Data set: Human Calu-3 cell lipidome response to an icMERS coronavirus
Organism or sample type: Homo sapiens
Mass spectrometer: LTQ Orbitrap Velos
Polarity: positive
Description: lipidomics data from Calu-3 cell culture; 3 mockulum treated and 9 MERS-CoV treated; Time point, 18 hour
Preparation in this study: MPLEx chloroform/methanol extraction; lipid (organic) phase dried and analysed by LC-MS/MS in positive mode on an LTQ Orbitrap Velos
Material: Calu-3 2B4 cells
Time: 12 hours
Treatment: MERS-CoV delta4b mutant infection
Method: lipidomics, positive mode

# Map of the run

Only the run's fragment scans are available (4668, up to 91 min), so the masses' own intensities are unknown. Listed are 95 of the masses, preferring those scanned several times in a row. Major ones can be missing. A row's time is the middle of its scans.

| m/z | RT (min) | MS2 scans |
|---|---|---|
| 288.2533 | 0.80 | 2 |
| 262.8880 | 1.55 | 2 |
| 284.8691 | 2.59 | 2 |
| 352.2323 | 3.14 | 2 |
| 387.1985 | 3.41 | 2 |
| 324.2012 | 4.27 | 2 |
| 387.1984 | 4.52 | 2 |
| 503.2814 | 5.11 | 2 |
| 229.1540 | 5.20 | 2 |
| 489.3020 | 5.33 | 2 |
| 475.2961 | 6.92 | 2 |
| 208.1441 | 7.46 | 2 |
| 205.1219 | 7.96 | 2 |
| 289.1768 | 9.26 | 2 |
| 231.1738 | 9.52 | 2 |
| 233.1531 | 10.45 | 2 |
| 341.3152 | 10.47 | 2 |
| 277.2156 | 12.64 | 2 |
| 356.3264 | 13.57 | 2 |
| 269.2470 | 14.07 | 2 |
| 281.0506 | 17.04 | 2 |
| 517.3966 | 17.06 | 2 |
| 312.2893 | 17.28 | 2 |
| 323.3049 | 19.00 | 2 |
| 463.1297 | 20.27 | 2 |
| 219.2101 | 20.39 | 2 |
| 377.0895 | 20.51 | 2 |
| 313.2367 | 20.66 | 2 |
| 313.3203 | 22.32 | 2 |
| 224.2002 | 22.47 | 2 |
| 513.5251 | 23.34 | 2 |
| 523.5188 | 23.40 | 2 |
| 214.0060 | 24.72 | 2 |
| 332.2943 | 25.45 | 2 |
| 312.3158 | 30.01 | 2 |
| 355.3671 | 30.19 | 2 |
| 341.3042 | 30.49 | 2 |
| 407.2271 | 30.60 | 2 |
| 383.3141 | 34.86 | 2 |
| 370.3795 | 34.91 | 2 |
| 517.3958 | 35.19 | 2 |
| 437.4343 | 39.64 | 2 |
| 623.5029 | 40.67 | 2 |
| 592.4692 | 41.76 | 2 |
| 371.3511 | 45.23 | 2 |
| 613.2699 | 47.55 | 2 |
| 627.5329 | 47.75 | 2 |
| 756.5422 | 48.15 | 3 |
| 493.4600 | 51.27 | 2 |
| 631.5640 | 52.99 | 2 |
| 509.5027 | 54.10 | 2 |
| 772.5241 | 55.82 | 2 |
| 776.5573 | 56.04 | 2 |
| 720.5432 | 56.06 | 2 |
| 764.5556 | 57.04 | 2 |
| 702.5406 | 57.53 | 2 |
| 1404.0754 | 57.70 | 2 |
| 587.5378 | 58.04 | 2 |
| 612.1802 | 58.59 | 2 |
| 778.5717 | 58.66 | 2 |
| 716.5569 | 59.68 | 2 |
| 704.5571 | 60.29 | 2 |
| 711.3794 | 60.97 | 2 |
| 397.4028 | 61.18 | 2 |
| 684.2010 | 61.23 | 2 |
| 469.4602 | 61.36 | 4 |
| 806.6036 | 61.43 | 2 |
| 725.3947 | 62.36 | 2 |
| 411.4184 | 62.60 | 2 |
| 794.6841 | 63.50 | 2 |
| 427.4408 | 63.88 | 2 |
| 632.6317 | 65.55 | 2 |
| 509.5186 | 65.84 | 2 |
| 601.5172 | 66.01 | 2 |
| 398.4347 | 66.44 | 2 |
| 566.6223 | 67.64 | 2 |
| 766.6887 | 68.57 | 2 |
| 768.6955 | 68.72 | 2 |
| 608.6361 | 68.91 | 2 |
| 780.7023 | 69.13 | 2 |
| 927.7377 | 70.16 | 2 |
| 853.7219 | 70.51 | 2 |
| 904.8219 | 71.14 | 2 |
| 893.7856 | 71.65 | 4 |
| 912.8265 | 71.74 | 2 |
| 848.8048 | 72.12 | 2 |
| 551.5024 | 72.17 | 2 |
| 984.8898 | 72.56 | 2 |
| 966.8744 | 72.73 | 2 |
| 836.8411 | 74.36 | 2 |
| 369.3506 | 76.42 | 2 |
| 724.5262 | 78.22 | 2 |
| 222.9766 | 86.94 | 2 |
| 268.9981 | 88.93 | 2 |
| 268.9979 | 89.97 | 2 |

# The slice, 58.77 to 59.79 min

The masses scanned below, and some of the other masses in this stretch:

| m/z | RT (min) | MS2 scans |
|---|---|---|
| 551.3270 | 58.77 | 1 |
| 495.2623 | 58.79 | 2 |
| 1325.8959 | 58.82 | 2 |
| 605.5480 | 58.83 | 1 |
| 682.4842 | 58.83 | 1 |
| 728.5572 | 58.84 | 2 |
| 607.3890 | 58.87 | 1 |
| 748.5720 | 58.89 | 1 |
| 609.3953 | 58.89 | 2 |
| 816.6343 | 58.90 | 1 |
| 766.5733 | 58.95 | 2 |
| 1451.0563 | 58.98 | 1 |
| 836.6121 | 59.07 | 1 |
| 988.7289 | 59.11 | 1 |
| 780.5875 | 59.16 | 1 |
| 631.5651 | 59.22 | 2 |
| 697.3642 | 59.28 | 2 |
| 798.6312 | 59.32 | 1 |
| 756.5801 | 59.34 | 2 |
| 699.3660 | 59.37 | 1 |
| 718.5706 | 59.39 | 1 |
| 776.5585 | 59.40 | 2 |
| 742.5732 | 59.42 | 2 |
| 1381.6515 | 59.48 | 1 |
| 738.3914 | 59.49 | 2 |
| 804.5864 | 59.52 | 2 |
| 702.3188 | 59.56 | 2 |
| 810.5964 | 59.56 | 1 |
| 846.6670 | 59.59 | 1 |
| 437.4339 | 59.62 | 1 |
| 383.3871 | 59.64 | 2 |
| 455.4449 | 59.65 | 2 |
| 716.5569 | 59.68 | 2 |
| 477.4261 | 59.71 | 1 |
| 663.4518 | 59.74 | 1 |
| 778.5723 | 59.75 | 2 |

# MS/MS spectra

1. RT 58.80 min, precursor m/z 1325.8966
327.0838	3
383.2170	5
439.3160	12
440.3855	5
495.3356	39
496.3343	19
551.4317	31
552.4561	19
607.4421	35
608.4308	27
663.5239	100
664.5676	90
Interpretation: Ion formula probably C84H127O8P2+. This ion alone may not settle the call. Some main peaks are unassigned, so the spectrum may be mixed.

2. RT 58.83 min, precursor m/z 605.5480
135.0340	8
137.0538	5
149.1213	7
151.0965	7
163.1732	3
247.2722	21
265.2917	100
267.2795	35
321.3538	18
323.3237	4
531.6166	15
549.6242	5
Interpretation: Ion formula C39H73O4+; adduct and structure open. This scan alone may not settle the call. Some main peaks are unassigned, so the spectrum may be mixed.

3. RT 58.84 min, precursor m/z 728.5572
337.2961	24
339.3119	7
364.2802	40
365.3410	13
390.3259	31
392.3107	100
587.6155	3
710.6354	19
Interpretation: Ion formula probably C41H79NO7P+. This scan alone may not settle the call.

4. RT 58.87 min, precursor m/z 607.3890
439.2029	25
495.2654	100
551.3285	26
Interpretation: C38H56O4P+; most likely C38H55O4P as [M+H]+. No structure assigned. Confidence 0.88. Likely class: Organic phosphoric acids and derivatives.
Candidates for C38H55O4P [M+H]+, with the chance of each:
CC(C)(C)c1ccc(OP(=O)(Oc2ccc(C(C)(C)C)cc2C(C)(C)C)Oc2ccc(C(C)(C)C)cc2C(C)(C)C)cc1 (in silico), p=16%
(2-tert-butylphenyl) bis(2,4-ditert-butylphenyl) phosphate, CC(C)(C)c1ccc(OP(=O)(Oc2ccccc2C(C)(C)C)Oc2ccc(C(C)(C)C)cc2C(C)(C)C)c(C(C)(C)C)c1, p=4%
none of these, p=80%
Peak assignments:
551.3285 = C34H48O4P+ loss of C4H8
495.2654 = C30H40O4P+
439.2029 = C26H32O4P+

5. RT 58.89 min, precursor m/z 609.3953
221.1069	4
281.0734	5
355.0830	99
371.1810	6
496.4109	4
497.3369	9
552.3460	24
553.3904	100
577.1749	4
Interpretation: Ion formula probably C38H56O4P+. The selected precursor is its M+2 isotope peak.

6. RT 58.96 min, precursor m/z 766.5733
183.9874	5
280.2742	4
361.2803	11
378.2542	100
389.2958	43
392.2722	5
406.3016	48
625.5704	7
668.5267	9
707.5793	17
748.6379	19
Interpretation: Ion formula probably C44H81NO7P+. Confidence 0.74. Likely class: Glycerophospholipids.

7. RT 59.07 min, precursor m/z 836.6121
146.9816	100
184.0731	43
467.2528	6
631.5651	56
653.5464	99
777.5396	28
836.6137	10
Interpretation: C46H88NNaO8P+; most likely C46H88NO8P as [M+Na]+. No structure assigned. Confidence 0.75. Likely class: Glycerophospholipids. This scan alone may not settle the call.
Peak assignments:
836.6137 = precursor
777.5396 = C43H79NaO8P+ loss of C3H9N
467.2528 = C23H41NaO6P+
146.9816 = C2H5NaO4P+

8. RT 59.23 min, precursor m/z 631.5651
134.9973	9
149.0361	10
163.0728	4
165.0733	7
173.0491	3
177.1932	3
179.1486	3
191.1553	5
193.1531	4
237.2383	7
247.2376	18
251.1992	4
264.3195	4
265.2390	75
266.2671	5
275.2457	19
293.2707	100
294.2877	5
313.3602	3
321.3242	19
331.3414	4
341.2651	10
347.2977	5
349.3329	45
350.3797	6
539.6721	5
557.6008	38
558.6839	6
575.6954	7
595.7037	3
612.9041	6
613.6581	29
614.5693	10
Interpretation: Ion formula probably C41H75O4+. This scan alone may not settle the call. Some main peaks are unassigned, so the spectrum may be mixed.

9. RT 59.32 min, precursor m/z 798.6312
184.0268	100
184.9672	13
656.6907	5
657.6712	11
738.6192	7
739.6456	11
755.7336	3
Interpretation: Ion formula probably C46H89NO7P+. This scan alone may not settle the call.

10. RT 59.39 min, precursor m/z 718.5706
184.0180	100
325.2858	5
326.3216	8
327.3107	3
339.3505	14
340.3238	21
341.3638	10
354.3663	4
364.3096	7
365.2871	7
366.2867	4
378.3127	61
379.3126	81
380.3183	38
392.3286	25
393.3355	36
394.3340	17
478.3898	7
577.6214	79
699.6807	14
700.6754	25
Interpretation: Ion formula probably C40H81NO7P+. This scan alone may not settle the call. Confidence 0.61.
Peak assignments:
393.3355 = C25H45O3+
392.3286 = C21H47NO3P+
378.3127 = C20H45NO3P+

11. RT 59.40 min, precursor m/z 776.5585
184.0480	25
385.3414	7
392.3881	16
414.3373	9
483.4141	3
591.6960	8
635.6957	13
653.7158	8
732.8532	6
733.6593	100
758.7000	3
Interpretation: Ion formula probably C45H79NO7P+. This scan alone may not settle the call. Some main peaks are unassigned, so the spectrum may be mixed.

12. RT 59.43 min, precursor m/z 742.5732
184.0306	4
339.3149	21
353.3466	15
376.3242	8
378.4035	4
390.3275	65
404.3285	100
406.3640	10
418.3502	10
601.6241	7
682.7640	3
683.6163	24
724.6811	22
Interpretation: Ion formula probably C42H81NO7P+. This scan alone may not settle the call. Confidence 0.75.
Peak assignments:
404.3285 = C22H47NO3P+

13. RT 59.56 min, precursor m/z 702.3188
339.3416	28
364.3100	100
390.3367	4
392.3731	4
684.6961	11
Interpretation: No confident match or formula.

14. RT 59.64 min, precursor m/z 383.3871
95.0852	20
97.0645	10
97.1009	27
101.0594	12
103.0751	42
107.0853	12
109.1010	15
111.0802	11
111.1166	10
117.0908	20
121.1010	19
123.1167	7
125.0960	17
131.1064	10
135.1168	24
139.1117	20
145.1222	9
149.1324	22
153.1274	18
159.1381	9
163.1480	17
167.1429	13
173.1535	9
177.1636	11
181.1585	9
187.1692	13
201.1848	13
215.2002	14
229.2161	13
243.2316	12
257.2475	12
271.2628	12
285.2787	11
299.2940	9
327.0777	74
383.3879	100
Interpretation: C25H51O2+; most likely C25H50O2 as [M+H]+. No structure assigned. Confidence 0.87. Likely class: Fatty Acyls.
Candidates for C25H50O2 [M+H]+, with the chance of each:
Methyl tetracosanoate, CCCCCCCCCCCCCCCCCCCCCCCC(=O)OC, p=38%
none of these, p=62%
Peak assignments:
383.3879 = precursor
299.2940 = C19H39O2+ loss of C6H12
285.2787 = C18H37O2+ loss of C7H14
271.2628 = C17H35O2+
257.2475 = C16H33O2+
243.2316 = C15H31O2+
229.2161 = C14H29O2+
215.2002 = C13H27O2+
201.1848 = C12H25O2+
187.1692 = C11H23O2+
181.1585 = C12H21O+
177.1636 = C13H21+
173.1535 = C10H21O2+
167.1429 = C11H19O+
163.1480 = C12H19+
159.1381 = C9H19O2+
153.1274 = C10H17O+
149.1324 = C11H17+
145.1222 = C8H17O2+
139.1117 = C9H15O+
135.1168 = C10H15+
131.1064 = C7H15O2+
125.0960 = C8H13O+
123.1167 = C9H15+
121.1010 = C9H13+
117.0908 = C6H13O2+
111.1166 = C8H15+
111.0802 = C7H11O+
109.1010 = C8H13+
107.0853 = C8H11+
103.0751 = C5H11O2+
101.0594 = C5H9O2+
97.1009 = C7H13+
97.0645 = C6H9O+
95.0852 = C7H11+

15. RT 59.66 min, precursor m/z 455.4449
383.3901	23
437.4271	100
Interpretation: Ion formula probably C29H59O3+. This scan alone may not settle the call. Some main peaks are unassigned, so the spectrum may be mixed.

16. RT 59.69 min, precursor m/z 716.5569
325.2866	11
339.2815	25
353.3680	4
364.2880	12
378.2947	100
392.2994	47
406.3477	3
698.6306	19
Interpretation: Ion formula C40H79NO7P+; adduct and structure open. This scan alone may not settle the call.

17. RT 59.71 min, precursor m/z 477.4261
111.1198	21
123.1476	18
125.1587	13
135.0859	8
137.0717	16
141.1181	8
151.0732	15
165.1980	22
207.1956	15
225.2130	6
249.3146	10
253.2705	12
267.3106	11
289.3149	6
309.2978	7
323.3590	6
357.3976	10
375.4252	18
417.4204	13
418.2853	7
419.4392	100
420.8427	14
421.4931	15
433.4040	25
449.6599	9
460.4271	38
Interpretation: Ion formula probably C29H58NaO3+. This ion alone may not settle the call.

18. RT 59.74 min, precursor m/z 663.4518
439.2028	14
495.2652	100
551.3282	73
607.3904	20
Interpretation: Likely Tris(2,4-di-tert-butylphenyl)phosphate, CC(C)(C)c1ccc(OP(=O)(Oc2ccc(C(C)(C)C)cc2C(C)(C)C)Oc2ccc(C(C)(C)C)cc2C(C)(C)C)c(C(C)(C)C)c1 or a close isomer (C42H63O4P, [M+H]+). Confidence 0.75. Likely class: Organic phosphoric acids and derivatives.
Candidates for C42H63O4P [M+H]+, with the chance of each:
Tris(2,4-di-tert-butylphenyl)phosphate, CC(C)(C)c1ccc(OP(=O)(Oc2ccc(C(C)(C)C)cc2C(C)(C)C)Oc2ccc(C(C)(C)C)cc2C(C)(C)C)c(C(C)(C)C)c1, p=40%
tris(3,5-ditert-butylphenyl) phosphate, CC(C)(C)c1cc(OP(=O)(Oc2cc(C(C)(C)C)cc(C(C)(C)C)c2)Oc2cc(C(C)(C)C)cc(C(C)(C)C)c2)cc(C(C)(C)C)c1, p=4%
none of these, p=56%
Peak assignments:
607.3904 = C38H56O4P+ loss of C4H8
551.3282 = C34H48O4P+
495.2652 = C30H40O4P+
439.2028 = C26H32O4P+

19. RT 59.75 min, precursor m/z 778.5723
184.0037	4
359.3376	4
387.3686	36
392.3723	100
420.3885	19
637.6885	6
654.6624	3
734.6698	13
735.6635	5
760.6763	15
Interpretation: Ion formula C45H81NO7P+; adduct and structure open. This scan alone may not settle the call. Some main peaks are unassigned, so the spectrum may be mixed.

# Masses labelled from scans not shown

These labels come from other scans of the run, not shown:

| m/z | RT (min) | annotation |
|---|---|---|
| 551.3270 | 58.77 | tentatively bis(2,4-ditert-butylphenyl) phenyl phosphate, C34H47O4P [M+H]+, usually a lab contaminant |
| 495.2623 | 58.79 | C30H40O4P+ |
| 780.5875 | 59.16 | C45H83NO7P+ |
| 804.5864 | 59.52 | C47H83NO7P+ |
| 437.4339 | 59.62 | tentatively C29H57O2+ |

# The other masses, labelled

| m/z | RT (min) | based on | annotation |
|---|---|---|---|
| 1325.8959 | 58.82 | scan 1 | tentatively C84H127O8P2+ (the spectrum may be mixed) |
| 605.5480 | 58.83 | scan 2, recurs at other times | probably C39H73O4+ (the spectrum may be mixed) (perhaps background, or a peak's tail) |
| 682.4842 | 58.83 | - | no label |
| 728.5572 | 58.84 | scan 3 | tentatively C41H79NO7P+ |
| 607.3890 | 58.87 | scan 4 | probably C38H55O4P [M+H]+ |
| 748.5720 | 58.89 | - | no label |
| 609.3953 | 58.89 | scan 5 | perhaps an isotope peak of C38H56O4P+ |
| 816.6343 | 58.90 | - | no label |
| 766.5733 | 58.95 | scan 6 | tentatively C44H81NO7P+ |
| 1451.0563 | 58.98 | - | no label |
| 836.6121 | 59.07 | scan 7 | probably C46H88NO8P [M+Na]+ |
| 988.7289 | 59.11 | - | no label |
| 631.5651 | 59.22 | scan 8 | tentatively C41H75O4+ (the spectrum may be mixed) |
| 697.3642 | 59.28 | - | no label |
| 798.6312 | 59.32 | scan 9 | tentatively C46H89NO7P+ |
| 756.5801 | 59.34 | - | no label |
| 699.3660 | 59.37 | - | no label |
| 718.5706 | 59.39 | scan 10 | tentatively C40H81NO7P+ |
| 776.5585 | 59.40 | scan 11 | tentatively C45H79NO7P+ (the spectrum may be mixed) |
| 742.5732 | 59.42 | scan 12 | tentatively C42H81NO7P+ |
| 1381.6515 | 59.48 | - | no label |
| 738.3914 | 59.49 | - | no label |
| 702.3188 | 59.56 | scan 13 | no label |
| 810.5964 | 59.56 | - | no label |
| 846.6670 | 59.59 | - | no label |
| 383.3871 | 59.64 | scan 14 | probably C25H50O2 [M+H]+ |
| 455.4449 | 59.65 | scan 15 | tentatively C29H59O3+ (the spectrum may be mixed) |
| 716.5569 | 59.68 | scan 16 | probably C40H79NO7P+ |
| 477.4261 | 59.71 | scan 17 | tentatively C29H58NaO3+ |
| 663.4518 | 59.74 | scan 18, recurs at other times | likely Tris(2,4-di-tert-butylphenyl)phosphate or an isomer, C42H63O4P [M+H]+, usually a lab contaminant (perhaps background, or a peak's tail) |
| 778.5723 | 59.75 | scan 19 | probably C45H81NO7P+ (the spectrum may be mixed) |